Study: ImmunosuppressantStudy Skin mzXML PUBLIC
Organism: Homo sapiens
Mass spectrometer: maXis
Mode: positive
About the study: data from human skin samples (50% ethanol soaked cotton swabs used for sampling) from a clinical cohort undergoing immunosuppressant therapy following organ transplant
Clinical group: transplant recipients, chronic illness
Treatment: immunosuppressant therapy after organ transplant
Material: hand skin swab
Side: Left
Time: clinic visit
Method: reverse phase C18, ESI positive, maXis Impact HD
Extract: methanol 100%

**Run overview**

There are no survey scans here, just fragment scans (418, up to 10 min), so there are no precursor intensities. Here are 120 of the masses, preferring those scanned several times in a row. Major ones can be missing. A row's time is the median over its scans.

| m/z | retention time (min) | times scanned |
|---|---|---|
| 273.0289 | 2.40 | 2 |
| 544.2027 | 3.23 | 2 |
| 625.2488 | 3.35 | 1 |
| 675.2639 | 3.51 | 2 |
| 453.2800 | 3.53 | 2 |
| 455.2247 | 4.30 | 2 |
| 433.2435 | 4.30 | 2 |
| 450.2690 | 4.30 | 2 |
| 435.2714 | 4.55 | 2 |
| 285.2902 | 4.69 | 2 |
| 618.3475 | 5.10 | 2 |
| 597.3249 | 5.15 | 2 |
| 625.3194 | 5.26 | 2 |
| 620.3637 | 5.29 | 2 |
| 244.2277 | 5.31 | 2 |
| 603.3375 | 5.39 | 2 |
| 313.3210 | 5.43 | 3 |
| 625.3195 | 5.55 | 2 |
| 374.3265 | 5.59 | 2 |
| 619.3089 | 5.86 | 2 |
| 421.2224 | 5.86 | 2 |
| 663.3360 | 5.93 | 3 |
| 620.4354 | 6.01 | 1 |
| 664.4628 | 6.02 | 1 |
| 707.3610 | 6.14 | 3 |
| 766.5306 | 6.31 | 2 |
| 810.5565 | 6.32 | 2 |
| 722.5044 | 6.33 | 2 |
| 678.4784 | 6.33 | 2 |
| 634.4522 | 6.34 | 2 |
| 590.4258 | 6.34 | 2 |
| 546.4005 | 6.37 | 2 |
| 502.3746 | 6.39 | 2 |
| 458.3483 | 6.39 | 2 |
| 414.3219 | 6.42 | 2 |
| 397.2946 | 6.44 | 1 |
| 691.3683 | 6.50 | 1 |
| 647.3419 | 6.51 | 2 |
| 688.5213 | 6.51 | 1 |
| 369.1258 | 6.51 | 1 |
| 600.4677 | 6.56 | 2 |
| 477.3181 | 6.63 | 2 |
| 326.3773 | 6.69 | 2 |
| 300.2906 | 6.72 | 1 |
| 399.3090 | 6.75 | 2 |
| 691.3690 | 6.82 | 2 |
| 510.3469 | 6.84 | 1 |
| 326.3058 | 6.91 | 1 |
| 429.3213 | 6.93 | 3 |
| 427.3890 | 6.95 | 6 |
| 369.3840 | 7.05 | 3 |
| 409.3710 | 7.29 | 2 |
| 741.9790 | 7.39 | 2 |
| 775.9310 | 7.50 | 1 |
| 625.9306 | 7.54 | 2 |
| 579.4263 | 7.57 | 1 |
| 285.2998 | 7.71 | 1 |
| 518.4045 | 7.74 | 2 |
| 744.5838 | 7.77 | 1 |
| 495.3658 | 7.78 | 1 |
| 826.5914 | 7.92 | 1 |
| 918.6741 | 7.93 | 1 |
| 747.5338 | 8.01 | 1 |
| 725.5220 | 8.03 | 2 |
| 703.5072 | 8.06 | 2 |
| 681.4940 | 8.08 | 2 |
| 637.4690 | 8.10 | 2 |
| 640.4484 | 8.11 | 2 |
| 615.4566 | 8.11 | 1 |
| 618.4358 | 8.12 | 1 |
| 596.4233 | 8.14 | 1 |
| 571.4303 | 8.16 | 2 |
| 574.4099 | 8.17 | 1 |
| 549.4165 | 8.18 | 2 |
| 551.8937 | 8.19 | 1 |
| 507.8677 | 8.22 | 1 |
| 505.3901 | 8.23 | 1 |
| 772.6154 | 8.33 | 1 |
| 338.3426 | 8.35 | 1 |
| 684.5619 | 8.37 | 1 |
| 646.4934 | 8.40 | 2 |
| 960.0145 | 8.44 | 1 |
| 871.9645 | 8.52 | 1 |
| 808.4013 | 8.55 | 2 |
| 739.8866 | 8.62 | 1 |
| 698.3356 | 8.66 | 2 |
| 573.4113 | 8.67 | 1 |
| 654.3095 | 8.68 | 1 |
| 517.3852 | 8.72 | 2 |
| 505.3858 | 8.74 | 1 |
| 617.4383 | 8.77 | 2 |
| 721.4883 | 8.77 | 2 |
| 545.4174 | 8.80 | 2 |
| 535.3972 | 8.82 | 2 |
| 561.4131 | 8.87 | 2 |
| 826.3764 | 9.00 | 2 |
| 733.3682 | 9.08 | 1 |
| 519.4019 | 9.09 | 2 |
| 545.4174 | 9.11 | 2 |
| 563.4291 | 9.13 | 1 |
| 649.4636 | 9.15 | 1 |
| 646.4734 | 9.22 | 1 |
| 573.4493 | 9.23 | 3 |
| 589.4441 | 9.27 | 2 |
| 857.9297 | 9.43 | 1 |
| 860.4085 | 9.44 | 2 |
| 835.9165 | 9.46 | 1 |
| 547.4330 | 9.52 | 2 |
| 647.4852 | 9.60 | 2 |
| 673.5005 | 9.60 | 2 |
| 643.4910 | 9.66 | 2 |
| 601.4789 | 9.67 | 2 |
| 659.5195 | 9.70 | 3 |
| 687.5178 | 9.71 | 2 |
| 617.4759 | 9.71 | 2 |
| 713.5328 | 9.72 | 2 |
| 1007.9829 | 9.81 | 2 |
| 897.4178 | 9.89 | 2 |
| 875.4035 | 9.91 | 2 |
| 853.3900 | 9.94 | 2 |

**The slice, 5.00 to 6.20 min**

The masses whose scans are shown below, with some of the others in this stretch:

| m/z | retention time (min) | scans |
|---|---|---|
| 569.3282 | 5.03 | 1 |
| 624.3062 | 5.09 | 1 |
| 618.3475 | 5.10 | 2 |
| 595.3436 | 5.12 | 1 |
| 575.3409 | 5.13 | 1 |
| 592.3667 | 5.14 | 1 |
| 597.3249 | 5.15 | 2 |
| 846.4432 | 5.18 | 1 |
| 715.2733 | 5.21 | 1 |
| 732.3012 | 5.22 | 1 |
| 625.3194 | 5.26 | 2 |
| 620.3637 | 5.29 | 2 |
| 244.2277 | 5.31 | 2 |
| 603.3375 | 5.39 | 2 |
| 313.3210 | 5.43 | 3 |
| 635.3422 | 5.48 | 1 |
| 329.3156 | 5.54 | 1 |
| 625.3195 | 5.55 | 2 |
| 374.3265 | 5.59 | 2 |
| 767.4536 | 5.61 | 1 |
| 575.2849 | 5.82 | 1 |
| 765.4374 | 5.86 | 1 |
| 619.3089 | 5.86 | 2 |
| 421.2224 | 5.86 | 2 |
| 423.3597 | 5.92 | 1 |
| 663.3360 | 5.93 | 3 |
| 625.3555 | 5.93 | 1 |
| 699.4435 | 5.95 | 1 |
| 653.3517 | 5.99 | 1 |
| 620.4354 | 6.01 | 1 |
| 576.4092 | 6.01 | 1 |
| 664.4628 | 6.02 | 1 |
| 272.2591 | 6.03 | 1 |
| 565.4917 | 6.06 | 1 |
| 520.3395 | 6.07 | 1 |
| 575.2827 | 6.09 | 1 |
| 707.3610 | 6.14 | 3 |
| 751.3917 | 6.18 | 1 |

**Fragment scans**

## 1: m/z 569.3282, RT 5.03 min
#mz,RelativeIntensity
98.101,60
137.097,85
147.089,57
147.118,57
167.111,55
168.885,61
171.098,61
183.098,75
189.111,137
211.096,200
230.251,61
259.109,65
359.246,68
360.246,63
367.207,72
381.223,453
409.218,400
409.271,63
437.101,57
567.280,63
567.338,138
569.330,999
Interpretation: Likely formula C28H50O10 ([M+Na]+, ion C28H50NaO10+). Another ion of the same compound would help confirm this. Estimated probability 0.84.
Peak formulas, by exact mass:
569.330 C28H50NaO10+ precursor
409.218 C20H34NaO7+
381.223 C19H34NaO6+
367.207 C18H32NaO6+
211.096 C11H15O4+
189.111 C9H17O4+
183.098 C8H16NaO3+
137.097 C9H13O+

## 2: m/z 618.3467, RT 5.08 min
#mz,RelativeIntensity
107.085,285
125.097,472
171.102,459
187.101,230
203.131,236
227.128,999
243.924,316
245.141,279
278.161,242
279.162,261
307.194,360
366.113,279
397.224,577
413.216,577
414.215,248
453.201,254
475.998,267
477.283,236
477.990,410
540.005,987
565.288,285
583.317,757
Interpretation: Ion formula probably C30H52NO12+. This scan alone may not settle the call.

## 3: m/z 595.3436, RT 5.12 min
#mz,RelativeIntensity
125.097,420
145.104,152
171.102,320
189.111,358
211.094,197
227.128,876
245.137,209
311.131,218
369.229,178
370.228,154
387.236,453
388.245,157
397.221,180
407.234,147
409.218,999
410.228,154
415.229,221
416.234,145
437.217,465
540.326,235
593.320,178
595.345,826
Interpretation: Ion formula probably C30H52NaO10+.
Peak formulas, by exact mass:
595.345 C30H52NaO10+ precursor
437.217 C21H34NaO8+
415.229 C19H36NaO8+
409.218 C20H34NaO7+
369.229 C20H33O6+
227.128 C12H19O4+
211.094 C9H16NaO4+
189.111 C9H17O4+
171.102 C9H15O3+

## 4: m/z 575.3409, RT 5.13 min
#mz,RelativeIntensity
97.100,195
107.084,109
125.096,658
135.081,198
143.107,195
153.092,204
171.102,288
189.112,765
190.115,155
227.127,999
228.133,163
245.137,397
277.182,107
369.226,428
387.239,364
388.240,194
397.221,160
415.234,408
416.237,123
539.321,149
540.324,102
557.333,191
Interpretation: Ion formula probably C29H51O11+.
Peak formulas, by exact mass:
557.333 C29H49O10+ loss of H2O
539.321 C29H47O9+ loss of 2 H2O
415.234 C21H35O8+
397.221 C21H33O7+
387.239 C20H35O7+
369.226 C20H33O6+
277.182 C17H25O3+
245.137 C12H21O5+
227.127 C12H19O4+
189.112 C9H17O4+
171.102 C9H15O3+
143.107 C8H15O2+
135.081 C9H11O+
125.096 C8H13O+
97.100 C7H13+

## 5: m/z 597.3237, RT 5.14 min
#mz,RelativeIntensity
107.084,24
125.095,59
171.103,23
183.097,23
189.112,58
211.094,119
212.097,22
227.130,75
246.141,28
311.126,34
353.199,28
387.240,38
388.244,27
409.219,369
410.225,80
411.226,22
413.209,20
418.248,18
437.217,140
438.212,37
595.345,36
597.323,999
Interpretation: Ion formula probably C29H50NaO11+.
Peak formulas, by exact mass:
597.323 C29H50NaO11+ precursor
437.217 C21H34NaO8+
409.219 C20H34NaO7+
387.240 C20H35O7+
211.094 C9H16NaO4+
189.112 C9H17O4+
125.095 C8H13O+

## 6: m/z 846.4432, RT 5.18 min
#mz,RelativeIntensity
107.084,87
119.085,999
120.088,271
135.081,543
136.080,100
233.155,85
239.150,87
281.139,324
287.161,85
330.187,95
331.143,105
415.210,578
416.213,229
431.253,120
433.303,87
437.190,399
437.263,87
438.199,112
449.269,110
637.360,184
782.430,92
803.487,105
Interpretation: Ion formula probably C48H64NO12+. Another ion of the same compound would help confirm this. Estimated probability 0.75.
Peak formulas, by exact mass:
782.430 C47H60NO9+ loss of CH2O2 + H2O
637.360 C34H53O11+
449.269 C29H37O4+
438.199 C18H32NO11+
437.190 C33H25O+
431.253 C21H37NO8+•
415.210 C24H31O6+
331.143 C18H21NO5+•
330.187 C23H24NO+
281.139 C15H21O5+
239.150 C10H23O6+
135.081 C9H11O+
119.085 C9H11+

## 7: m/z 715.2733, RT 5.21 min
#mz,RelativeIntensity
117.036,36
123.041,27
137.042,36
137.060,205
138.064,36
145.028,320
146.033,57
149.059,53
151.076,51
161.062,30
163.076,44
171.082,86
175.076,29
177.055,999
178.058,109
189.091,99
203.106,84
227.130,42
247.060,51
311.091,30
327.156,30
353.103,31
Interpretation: Ion formula probably C40H43O12+. Estimated probability 0.88.
Peak formulas, by exact mass:
247.060 C13H11O5+
203.106 C13H15O2+
189.091 C12H13O2+
177.055 C10H9O3+
163.076 C10H11O2+
151.076 C9H11O2+
145.028 C9H5O2+
137.060 C8H9O2+

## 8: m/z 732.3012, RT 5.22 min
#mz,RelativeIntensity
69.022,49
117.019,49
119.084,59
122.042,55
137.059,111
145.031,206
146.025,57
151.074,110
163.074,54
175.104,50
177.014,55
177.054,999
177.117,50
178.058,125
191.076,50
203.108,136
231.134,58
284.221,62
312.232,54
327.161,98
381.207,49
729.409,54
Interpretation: Likely formula C40H42O12 ([M+NH4]+, ion C40H46NO12+). Estimated probability 0.87.
Peak formulas, by exact mass:
381.207 C24H29O4+
327.161 C20H23O4+
312.232 C21H30NO+
284.221 C16H30NO3+
177.054 C10H9O3+
117.019 C4H5O4+

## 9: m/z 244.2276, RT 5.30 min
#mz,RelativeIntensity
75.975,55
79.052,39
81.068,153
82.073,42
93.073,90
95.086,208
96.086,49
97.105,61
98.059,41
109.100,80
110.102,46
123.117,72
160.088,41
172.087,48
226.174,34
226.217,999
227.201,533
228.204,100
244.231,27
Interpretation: [M+H]+ of C14H29NO2; a weak lead is N-(3-hydroxypropyl)undecanamide, CCCCCCCCCCC(=O)NCCCO or something close to it. This scan alone may not settle the call. Estimated probability 0.52.
Peak formulas, by exact mass:
227.201 C14H27O2+ loss of NH3
226.217 C14H28NO+ loss of H2O
123.117 C9H15+
98.059 C5H8NO+
95.086 C7H11+

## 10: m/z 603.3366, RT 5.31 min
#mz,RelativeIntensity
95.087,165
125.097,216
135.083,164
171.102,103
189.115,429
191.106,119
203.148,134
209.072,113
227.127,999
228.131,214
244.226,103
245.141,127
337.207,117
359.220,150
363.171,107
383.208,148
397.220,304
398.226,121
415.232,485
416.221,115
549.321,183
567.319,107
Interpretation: Ion formula probably C30H51O12+. This scan alone may not settle the call. Estimated probability 0.86.
Peak formulas, by exact mass:
567.319 C30H47O10+ loss of 2 H2O
415.232 C21H35O8+
397.220 C21H33O7+
383.208 C20H31O7+
227.127 C12H19O4+
191.106 C12H15O2+
171.102 C9H15O3+
125.097 C8H13O+

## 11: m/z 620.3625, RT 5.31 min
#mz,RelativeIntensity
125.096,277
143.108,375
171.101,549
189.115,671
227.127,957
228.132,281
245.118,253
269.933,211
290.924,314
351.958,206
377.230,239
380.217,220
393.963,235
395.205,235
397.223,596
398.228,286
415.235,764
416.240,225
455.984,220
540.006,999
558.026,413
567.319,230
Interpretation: Ion formula probably C30H54NO12+.

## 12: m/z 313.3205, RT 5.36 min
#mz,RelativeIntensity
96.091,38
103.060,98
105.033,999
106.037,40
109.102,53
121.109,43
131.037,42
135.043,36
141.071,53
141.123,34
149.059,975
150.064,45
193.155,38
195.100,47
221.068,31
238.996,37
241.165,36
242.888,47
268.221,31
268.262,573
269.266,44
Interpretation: Ion formula probably C19H41N2O+.

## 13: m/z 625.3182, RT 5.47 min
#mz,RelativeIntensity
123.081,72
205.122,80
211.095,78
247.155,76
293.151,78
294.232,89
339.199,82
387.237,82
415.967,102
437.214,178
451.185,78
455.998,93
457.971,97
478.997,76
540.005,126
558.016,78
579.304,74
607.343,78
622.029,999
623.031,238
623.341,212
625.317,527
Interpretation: Ion formula probably C30H50NaO12+. This scan alone may not settle the call. Some main peaks are unassigned, so the spectrum may be mixed.

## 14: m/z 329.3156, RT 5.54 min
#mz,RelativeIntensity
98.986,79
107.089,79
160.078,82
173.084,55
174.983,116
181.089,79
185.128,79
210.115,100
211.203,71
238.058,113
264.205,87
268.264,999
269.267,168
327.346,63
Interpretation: Ion formula probably C19H41N2O2+. This scan alone may not settle the call. Estimated probability 0.71.
Ranked candidates for C19H40N2O2 [M+H]+:
N,N-dimethyl-3-(tetradecanoylamino)propan-1-amine oxide, CCCCCCCCCCCCCC(=O)NCCC[N+](C)(C)[O-] 25%
other 75%
Peak formulas, by exact mass:
268.264 C17H34NO+ loss of C2H7NO

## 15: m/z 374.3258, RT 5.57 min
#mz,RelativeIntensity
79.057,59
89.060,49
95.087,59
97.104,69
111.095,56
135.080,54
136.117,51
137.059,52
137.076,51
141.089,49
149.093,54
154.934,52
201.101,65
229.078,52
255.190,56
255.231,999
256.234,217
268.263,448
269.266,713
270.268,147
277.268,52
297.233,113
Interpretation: [M]+ of C21H44NO4; a weak lead is bis(2-hydroxyethyl)-methyl-(2-tetradecanoyloxyethyl)azanium, CCCCCCCCCCCCCC(=O)OCC[N+](C)(CCO)CCO or something close to it. Estimated probability 0.52.
Peak formulas, by exact mass:
268.263 C17H34NO+
255.231 C16H31O2+
137.059 C8H9O2+
135.080 C9H11O+

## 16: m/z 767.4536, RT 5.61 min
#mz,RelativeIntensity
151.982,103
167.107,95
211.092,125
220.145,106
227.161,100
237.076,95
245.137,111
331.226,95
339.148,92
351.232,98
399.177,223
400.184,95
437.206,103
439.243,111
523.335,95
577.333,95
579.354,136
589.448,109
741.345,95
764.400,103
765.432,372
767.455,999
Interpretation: Ion formula probably C39H68NaO13+. Another ion of the same compound would help confirm this.

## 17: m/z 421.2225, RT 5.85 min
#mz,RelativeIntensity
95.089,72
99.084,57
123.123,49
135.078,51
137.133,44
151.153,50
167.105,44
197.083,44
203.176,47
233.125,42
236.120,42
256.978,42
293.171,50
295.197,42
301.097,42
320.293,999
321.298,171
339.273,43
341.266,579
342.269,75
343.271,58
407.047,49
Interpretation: Ion formula probably C18H38NaO7S+. Some main peaks are unassigned, so the spectrum may be mixed.

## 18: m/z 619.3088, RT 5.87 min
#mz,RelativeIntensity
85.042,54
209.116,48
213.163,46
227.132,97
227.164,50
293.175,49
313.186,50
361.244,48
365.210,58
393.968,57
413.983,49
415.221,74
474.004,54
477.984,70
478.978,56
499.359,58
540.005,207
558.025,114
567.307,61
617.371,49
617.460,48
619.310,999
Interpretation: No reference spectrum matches. No formula scored well.

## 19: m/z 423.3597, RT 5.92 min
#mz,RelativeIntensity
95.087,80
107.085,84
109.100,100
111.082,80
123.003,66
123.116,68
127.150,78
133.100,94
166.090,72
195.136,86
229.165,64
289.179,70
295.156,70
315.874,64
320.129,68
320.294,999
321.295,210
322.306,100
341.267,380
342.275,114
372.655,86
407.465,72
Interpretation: Ion formula probably C25H47N2O3+. Estimated probability 0.62.
Ranked candidates:
CCCCCCC(O)CC=CCCCCCCCC(=O)NCCC[N+](C)(C)CC(=O)[O-] as [M+H-H2O]+ 38%
CCCCCC=CCC=CCCCCCCCC(=O)NCCC[N+](C)(C)CC(=O)[O-] as [M+H]+ 14%
other 48%
Peak formulas, by exact mass:
320.294 C21H38NO+
107.085 C8H11+

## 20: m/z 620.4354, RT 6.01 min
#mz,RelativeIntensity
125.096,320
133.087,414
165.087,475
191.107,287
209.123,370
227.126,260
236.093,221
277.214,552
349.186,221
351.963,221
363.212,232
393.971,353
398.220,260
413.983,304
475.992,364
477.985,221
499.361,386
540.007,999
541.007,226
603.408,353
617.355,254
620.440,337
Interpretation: Ion formula C32H62NO10+; adduct and structure open. This scan alone may not settle the call.

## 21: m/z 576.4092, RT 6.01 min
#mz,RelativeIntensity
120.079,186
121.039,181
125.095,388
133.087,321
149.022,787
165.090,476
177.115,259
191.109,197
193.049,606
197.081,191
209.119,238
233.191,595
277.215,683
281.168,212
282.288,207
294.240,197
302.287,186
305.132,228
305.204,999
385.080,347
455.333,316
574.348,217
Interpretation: Ion formula C30H58NO9+; adduct and structure open. This scan alone may not settle the call.

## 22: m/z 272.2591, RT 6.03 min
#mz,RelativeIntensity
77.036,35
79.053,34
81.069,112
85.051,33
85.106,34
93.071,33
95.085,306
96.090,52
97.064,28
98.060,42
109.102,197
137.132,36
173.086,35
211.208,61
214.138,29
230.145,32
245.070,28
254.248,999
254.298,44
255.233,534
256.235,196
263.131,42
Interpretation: Likely formula C16H33NO2 ([M+H]+, ion C16H34NO2+). Estimated probability 0.96.
Peak formulas, by exact mass:
255.233 C16H31O2+ loss of NH3
254.248 C16H32NO+ loss of H2O
109.102 C8H13+
98.060 C5H8NO+
95.085 C7H11+
81.069 C6H9+

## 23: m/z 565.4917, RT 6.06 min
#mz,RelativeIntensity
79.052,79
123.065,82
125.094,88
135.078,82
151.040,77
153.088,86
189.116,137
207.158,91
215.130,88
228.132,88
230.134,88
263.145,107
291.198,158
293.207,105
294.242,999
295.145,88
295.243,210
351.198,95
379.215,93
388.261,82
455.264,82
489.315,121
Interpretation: Comes out with scan 22, and together they fit one molecule, C16H33NO2, as [M+H]+ there and [2M+Na]+ here. Tentatively the lipid NAE 14:0 (C16H33NO2, [2M+Na]+). Another ion of the same compound would help confirm this. Estimated probability 0.74.
Peak formulas, by exact mass:
293.207 C16H30NaO3+
207.158 C10H23O4+
153.088 C7H14NaO2+
135.078 C7H12NaO+
125.094 C6H14NaO+
123.065 C4H11O4+

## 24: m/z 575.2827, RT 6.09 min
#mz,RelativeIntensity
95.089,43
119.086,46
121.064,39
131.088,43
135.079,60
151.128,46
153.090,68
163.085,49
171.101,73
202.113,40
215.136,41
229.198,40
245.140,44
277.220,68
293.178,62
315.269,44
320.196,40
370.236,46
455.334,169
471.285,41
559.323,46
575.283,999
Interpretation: Ion formula probably C29H44NaO10+. This scan alone may not settle the call.

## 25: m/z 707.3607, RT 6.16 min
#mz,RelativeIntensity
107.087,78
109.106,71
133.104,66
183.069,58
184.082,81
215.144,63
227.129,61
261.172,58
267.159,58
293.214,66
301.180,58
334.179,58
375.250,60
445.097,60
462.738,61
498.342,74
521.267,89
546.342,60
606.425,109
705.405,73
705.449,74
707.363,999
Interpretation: Ion formula probably C35H56NaO13+.

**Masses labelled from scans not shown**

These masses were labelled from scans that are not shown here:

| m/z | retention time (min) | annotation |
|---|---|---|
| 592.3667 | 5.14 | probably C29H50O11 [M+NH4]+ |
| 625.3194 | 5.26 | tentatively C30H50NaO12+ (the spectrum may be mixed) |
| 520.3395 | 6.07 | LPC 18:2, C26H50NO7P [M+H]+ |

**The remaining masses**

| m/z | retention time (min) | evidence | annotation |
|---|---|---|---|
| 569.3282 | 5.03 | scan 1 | probably C28H50O10 [M+Na]+ |
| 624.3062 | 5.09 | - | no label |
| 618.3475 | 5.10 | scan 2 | tentatively C30H52NO12+ |
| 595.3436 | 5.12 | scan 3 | tentatively C30H52NaO10+ |
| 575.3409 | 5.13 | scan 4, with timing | probably [M+H]+ of the molecule that gives 592.3667 (C29H50O11) |
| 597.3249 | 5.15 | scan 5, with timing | probably [M+Na]+ of the molecule that gives 592.3667 (C29H50O11) |
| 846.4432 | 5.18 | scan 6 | tentatively C48H64NO12+ |
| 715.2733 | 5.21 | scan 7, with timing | probably [M+H]+ of the molecule that gives 732.3012 (C40H42O12) |
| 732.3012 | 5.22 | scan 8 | probably C40H42O12 [M+NH4]+ |
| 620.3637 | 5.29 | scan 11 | tentatively C30H54NO12+ |
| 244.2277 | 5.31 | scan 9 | tentatively N-(3-hydroxypropyl)undecanamide or an isomer, C14H29NO2 [M+H]+ |
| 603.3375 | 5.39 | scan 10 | tentatively C30H51O12+ |
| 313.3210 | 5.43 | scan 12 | tentatively C19H41N2O+ |
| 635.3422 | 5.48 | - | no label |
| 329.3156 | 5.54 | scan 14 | tentatively C19H41N2O2+ |
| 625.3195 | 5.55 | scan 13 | tentatively C30H50NaO12+ (the spectrum may be mixed) |
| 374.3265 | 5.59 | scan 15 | tentatively bis(2-hydroxyethyl)-methyl-(2-tetradecanoyloxyethyl)azanium or an isomer, C21H44NO4 [M]+, usually a lab contaminant |
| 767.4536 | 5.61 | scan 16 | tentatively C39H68NaO13+ |
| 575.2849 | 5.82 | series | likely a PEG-type polymer or detergent, in a series 44.026 Da apart in neutral mass |
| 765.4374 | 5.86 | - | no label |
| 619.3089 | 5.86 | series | likely a PEG-type polymer or detergent, in a series 44.026 Da apart in neutral mass |
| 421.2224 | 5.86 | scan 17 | tentatively C18H38NaO7S+ (the spectrum may be mixed) |
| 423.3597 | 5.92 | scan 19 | tentatively C25H47N2O3+ |
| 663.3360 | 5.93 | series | likely a PEG-type polymer or detergent, in a series 44.026 Da apart in neutral mass |
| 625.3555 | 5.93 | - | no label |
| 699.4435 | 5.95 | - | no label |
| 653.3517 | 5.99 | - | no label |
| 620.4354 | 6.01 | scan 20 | probably C32H62NO10+ |
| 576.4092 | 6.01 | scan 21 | probably C30H58NO9+ |
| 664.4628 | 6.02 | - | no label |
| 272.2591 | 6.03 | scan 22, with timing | probably [M+H]+ of the molecule that gives 565.4917 (tentatively NAE 14:0) |
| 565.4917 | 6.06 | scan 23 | tentatively NAE 14:0, C16H33NO2 [2M+Na]+ |
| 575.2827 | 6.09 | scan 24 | tentatively C29H44NaO10+, in a PEG-type series, so probably a contaminant |
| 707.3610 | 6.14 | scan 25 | tentatively C35H56NaO13+, in a PEG-type series, so probably a contaminant |
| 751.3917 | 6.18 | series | likely a PEG-type polymer or detergent, in a series 44.026 Da apart in neutral mass |

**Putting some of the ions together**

- At 5.14 min, 3 masses probably come from one molecule, C29H50O11: 592.3667 [M+NH4]+, 575.3409 [M+H]+ and 597.3249 [M+Na]+.
- At 5.22 min, 2 masses probably come from one molecule, C40H42O12: 732.3012 [M+NH4]+ and 715.2733 [M+H]+.
- At 6.06 min, 2 masses probably come from one molecule, tentatively NAE 14:0 (C16H33NO2): 565.4917 [2M+Na]+ and 272.2591 [M+H]+.